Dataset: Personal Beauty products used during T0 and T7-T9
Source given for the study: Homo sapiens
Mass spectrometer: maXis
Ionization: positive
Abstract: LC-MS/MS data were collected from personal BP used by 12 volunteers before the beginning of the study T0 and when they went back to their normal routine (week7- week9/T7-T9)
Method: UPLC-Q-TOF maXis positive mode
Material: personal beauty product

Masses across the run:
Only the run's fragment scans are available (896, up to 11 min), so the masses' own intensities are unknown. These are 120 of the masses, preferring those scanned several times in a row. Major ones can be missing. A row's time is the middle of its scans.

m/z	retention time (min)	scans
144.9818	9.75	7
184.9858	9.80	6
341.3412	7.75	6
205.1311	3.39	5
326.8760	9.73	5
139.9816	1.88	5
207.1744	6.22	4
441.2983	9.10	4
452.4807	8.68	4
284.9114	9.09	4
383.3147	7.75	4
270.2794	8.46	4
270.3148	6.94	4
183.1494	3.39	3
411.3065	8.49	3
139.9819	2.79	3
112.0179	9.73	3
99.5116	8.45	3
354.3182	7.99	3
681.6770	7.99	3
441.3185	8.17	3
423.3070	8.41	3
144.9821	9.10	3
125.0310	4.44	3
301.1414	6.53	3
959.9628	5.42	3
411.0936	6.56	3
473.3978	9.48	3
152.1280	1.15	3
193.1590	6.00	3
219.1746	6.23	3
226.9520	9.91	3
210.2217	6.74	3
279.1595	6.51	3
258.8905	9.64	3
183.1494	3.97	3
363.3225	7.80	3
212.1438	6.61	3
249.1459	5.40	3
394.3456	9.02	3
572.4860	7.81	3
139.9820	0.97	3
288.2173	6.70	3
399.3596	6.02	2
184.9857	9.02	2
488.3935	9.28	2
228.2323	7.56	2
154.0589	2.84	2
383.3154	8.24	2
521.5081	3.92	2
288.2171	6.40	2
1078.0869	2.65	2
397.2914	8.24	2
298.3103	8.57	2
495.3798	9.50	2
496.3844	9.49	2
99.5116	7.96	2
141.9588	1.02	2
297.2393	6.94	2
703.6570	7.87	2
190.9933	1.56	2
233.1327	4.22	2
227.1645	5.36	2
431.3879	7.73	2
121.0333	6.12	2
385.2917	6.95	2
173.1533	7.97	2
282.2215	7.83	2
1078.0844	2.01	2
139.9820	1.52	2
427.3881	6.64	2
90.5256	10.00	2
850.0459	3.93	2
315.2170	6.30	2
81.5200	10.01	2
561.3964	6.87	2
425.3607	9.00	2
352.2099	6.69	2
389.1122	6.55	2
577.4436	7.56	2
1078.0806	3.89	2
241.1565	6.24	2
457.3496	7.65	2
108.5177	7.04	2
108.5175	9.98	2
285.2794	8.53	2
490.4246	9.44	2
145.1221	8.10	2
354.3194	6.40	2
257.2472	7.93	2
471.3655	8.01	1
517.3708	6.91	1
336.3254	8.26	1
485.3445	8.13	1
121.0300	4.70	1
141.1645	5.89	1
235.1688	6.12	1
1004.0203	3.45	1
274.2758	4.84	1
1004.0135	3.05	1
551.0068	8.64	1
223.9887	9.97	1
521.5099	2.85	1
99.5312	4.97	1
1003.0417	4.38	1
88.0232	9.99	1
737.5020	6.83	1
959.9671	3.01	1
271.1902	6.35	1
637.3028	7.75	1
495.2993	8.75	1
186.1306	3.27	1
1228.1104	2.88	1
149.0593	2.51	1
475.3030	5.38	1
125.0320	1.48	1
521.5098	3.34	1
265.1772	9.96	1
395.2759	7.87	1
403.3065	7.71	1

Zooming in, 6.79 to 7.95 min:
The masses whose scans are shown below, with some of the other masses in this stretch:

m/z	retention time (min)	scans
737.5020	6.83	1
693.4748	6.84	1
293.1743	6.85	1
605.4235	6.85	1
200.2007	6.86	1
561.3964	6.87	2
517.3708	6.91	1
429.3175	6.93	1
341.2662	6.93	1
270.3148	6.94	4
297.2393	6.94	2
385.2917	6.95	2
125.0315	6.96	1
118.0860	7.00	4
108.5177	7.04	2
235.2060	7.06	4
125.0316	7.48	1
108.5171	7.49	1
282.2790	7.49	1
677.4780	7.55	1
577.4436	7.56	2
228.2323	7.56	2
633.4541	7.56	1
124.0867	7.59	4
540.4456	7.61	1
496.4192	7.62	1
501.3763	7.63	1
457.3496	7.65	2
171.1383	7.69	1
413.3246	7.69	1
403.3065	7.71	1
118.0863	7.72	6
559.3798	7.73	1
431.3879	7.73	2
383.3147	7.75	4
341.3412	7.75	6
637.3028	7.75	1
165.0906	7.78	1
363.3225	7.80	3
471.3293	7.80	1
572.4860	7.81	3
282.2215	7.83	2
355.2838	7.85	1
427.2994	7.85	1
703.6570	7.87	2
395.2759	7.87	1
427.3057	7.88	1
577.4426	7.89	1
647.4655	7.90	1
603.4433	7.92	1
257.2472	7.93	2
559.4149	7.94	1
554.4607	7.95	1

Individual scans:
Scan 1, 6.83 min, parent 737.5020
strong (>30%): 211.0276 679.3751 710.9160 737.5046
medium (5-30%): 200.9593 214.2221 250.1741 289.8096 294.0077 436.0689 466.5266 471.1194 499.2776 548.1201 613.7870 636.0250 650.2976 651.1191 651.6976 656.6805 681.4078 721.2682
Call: Best ion formula, uncertain: C36H74NaO13+. This ion alone may not settle the call. Some main peaks are unassigned, so the spectrum may be mixed.

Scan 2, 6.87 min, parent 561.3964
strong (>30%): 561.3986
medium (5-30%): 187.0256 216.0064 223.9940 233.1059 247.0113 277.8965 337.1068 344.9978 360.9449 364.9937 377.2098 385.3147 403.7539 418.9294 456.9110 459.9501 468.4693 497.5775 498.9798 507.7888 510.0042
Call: Best ion formula, uncertain: C28H58NaO9+. This ion alone may not settle the call. Some main peaks are unassigned, so the spectrum may be mixed.

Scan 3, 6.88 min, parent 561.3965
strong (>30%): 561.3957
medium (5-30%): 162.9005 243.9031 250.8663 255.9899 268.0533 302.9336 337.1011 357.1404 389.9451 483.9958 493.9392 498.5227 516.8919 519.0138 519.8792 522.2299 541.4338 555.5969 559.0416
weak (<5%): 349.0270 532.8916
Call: Best ion formula, uncertain: C28H58NaO9+. This ion alone may not settle the call.

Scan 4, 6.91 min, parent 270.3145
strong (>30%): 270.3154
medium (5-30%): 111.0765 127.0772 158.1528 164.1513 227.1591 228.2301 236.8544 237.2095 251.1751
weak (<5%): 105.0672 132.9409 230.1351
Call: Composition C18H40N+; not identified further. This scan alone may not settle the call.

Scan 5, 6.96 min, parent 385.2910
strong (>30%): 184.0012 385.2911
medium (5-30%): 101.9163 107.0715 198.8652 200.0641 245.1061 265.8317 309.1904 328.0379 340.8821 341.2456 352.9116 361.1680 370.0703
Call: Best ion formula, uncertain: C20H42NaO5+. This ion alone may not settle the call. Some main peaks are unassigned, so the spectrum may be mixed.

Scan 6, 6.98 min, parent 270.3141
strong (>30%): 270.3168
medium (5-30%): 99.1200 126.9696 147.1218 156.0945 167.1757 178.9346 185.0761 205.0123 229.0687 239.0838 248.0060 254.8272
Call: Best ion formula, uncertain: C18H40N+. This scan alone may not settle the call. Some main peaks are unassigned, so the spectrum may be mixed.

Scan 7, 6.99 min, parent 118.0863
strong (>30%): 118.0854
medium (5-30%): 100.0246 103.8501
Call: Best ion formula, uncertain: C5H12NO2+. This scan alone may not settle the call.

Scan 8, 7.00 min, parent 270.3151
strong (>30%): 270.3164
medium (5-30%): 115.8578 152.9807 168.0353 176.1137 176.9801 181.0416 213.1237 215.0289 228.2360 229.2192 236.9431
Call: Best ion formula, uncertain: C18H40N+.

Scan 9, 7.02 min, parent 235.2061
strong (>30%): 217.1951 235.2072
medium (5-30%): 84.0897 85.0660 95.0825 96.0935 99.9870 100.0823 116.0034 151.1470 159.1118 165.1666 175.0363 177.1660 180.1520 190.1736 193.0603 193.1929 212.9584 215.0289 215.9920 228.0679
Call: Best ion formula, uncertain: C16H27O+. Some main peaks are unassigned, so the spectrum may be mixed.

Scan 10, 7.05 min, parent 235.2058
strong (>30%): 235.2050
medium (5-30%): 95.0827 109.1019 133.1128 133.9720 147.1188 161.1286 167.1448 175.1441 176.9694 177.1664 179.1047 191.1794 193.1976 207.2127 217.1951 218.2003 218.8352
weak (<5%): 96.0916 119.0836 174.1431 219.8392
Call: Composition C16H27O+; not identified further.

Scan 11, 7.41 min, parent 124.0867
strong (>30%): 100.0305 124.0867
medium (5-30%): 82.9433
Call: Best ion formula, uncertain: C6H10N3+. This scan alone may not settle the call.

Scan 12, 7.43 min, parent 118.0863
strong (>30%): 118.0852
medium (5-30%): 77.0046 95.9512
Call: Best ion formula, uncertain: C5H12NO2+. This scan alone may not settle the call.

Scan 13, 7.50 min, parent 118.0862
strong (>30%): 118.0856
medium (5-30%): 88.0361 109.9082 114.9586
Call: Best ion formula, uncertain: C5H12NO2+.

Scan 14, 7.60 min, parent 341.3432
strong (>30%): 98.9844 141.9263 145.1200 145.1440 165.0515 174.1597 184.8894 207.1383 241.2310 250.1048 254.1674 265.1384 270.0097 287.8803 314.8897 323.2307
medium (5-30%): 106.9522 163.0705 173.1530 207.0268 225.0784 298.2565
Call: Best ion formula, uncertain: C22H45O2+. This scan alone may not settle the call. Some main peaks are unassigned, so the spectrum may be mixed.

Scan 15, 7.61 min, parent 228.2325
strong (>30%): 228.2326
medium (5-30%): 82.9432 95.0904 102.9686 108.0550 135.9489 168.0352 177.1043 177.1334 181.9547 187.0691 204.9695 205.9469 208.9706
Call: Best ion formula, uncertain: C14H30NO+. This scan alone may not settle the call. Some main peaks are unassigned, so the spectrum may be mixed.

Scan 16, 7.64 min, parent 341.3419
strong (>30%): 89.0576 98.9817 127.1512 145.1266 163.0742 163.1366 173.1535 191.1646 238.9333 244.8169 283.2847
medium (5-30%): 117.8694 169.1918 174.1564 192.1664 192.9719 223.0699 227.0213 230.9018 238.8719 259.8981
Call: Best ion formula, uncertain: C22H45O2+. This scan alone may not settle the call. Some main peaks are unassigned, so the spectrum may be mixed.

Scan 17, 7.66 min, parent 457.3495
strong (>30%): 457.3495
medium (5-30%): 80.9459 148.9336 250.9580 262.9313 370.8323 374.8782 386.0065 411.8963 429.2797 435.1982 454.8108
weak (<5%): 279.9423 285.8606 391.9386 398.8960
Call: Composition C24H50NaO6+; not identified further. This ion alone may not settle the call.

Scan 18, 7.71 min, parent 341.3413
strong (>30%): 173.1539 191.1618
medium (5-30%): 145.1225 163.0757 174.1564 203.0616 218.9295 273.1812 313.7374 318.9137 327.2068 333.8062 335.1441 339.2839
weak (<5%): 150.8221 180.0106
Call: Best ion formula, uncertain: C22H45O2+. Some main peaks are unassigned, so the spectrum may be mixed.

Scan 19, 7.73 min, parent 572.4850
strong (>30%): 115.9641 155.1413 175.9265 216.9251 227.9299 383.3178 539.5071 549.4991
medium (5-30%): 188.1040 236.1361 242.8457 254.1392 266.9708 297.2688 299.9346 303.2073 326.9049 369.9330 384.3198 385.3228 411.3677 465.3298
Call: Best ion formula, uncertain: C33H66NO6+. This scan alone may not settle the call. Some main peaks are unassigned, so the spectrum may be mixed.

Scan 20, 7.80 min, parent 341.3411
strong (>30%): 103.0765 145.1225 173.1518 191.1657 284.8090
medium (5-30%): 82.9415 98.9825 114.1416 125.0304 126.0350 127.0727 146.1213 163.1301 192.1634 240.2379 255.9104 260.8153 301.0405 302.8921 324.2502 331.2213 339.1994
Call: Best ion formula, uncertain: C22H45O2+. Some main peaks are unassigned, so the spectrum may be mixed.

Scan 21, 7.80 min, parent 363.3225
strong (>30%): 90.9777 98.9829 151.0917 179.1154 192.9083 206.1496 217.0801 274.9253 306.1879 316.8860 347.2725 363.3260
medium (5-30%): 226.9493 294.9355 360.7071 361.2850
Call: Best ion formula, uncertain: C22H44NaO2+. This ion alone may not settle the call. Some main peaks are unassigned, so the spectrum may be mixed.

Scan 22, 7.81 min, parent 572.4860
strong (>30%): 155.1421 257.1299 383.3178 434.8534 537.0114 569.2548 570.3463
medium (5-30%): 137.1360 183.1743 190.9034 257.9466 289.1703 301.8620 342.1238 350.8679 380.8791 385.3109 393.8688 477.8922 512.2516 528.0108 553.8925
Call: triacylglycerol; TG 30:0; C33H62O6; [M+NH4]+.
Peak formulas, by exact mass:
155.1421: C10H19O+
183.1743: C12H23O+
383.3178: C23H43O4+ loss of C10H23NO2

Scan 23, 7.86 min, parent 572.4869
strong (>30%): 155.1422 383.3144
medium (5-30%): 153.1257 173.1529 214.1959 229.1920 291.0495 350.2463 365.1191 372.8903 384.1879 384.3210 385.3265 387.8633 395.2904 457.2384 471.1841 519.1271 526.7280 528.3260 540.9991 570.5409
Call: Level 3: TG 30:0 | C33H62O6 | [M+NH4]+. Only the total of carbons and double bonds is known.
Peak formulas, by exact mass:
155.1422: C10H19O+
173.1529: C10H21O2+
383.3144: C23H43O4+ loss of C10H23NO2

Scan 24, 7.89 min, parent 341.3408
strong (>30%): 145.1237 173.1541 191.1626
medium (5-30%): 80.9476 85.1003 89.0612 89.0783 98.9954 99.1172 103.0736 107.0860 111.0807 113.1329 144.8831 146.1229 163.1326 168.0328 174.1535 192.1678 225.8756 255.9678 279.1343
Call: Best ion formula, uncertain: C22H45O2+. Some main peaks are unassigned, so the spectrum may be mixed.

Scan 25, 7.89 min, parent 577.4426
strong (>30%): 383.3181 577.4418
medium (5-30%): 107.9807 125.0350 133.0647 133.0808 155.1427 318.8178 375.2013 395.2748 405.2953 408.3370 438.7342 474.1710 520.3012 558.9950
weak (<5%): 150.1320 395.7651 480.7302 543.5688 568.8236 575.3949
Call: Comes out with scan 22, and the two masses fit one molecule, C33H62O6, as [M+NH4]+ there and [M+Na]+ here. So this ion is probably C33H62NaO6+.

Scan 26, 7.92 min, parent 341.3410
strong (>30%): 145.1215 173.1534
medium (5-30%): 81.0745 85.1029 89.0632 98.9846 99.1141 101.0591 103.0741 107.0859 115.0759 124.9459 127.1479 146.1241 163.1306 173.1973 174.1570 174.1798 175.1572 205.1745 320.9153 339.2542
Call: C22H45O2+; most likely C22H44O2 as [M+H]+. No structure assigned. Likely class: Fatty Acyls.
Peak formulas, by exact mass:
101.0591: C5H9O2+
103.0741: C5H11O2+
107.0859: C8H11+
115.0759: C6H11O2+
127.1479: C9H19+
145.1215: C8H17O2+ loss of C14H28
173.1534: C10H21O2+ loss of C12H24

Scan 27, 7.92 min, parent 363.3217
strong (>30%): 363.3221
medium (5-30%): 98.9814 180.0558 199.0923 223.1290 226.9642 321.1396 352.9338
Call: Comes out with scan 26, and the two masses fit one molecule, C22H44O2, as [M+H]+ there and [M+Na]+ here. The ion is then C22H44NaO2+.

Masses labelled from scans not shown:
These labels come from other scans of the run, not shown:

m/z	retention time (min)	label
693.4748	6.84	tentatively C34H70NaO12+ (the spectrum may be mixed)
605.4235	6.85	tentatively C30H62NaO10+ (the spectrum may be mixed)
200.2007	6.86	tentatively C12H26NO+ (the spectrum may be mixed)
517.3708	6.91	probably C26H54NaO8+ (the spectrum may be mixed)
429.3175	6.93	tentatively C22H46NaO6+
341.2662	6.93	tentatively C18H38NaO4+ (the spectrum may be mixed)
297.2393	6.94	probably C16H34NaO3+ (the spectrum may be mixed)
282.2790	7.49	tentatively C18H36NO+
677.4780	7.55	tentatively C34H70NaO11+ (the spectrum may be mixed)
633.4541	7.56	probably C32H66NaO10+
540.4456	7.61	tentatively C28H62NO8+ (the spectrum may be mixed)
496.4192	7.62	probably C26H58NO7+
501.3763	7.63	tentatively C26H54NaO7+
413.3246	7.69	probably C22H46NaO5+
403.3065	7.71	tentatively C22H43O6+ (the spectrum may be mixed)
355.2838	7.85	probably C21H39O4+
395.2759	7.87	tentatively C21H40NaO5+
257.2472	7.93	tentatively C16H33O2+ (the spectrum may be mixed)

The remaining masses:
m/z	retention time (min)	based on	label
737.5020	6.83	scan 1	tentatively C36H74NaO13+ (the spectrum may be mixed)
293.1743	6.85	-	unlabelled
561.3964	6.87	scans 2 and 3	tentatively C28H58NaO9+ (the spectrum may be mixed)
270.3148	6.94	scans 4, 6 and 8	probably C18H40N+
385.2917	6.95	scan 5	tentatively C20H42NaO5+ (the spectrum may be mixed)
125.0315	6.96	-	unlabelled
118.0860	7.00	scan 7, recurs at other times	tentatively C5H12NO2+ (perhaps background, or a peak's tail)
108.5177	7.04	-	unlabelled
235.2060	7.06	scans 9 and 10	tentatively C16H27O+ (the spectrum may be mixed)
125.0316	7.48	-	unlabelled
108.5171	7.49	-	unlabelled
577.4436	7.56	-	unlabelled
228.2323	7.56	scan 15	tentatively C14H30NO+ (the spectrum may be mixed)
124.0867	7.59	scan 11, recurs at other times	tentatively C6H10N3+ (perhaps background, or a peak's tail)
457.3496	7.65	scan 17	probably C24H50NaO6+
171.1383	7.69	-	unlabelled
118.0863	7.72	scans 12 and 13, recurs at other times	tentatively C5H12NO2+ (perhaps background, or a peak's tail)
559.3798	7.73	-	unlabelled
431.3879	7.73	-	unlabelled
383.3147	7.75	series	likely a PEG-type polymer or detergent, in a series 44.026 Da apart in neutral mass
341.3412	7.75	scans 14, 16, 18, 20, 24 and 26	probably C22H44O2 [M+H]+
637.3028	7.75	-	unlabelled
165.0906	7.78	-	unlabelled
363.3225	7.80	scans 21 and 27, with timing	probably [M+Na]+ of the molecule that gives 341.3412 (C22H44O2)
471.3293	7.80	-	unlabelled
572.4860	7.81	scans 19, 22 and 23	TG 30:0, C33H62O6 [M+NH4]+
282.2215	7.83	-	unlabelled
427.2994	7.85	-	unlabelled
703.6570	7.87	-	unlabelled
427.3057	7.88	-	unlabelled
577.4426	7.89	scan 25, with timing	probably [M+Na]+ of the molecule that gives 572.4860 (TG 30:0)
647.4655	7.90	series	likely a PEG-type polymer or detergent, in a series 44.026 Da apart in neutral mass
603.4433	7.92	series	likely a PEG-type polymer or detergent, in a series 44.026 Da apart in neutral mass
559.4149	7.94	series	likely a PEG-type polymer or detergent, in a series 44.026 Da apart in neutral mass
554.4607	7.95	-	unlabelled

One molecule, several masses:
- At 7.75 min, 2 masses probably come from one molecule, C22H44O2: 341.3412 [M+H]+ and 363.3225 [M+Na]+.
- At 7.81 min, 2 masses probably come from one molecule, TG 30:0 (C33H62O6): 572.4860 [M+NH4]+ and 577.4426 [M+Na]+.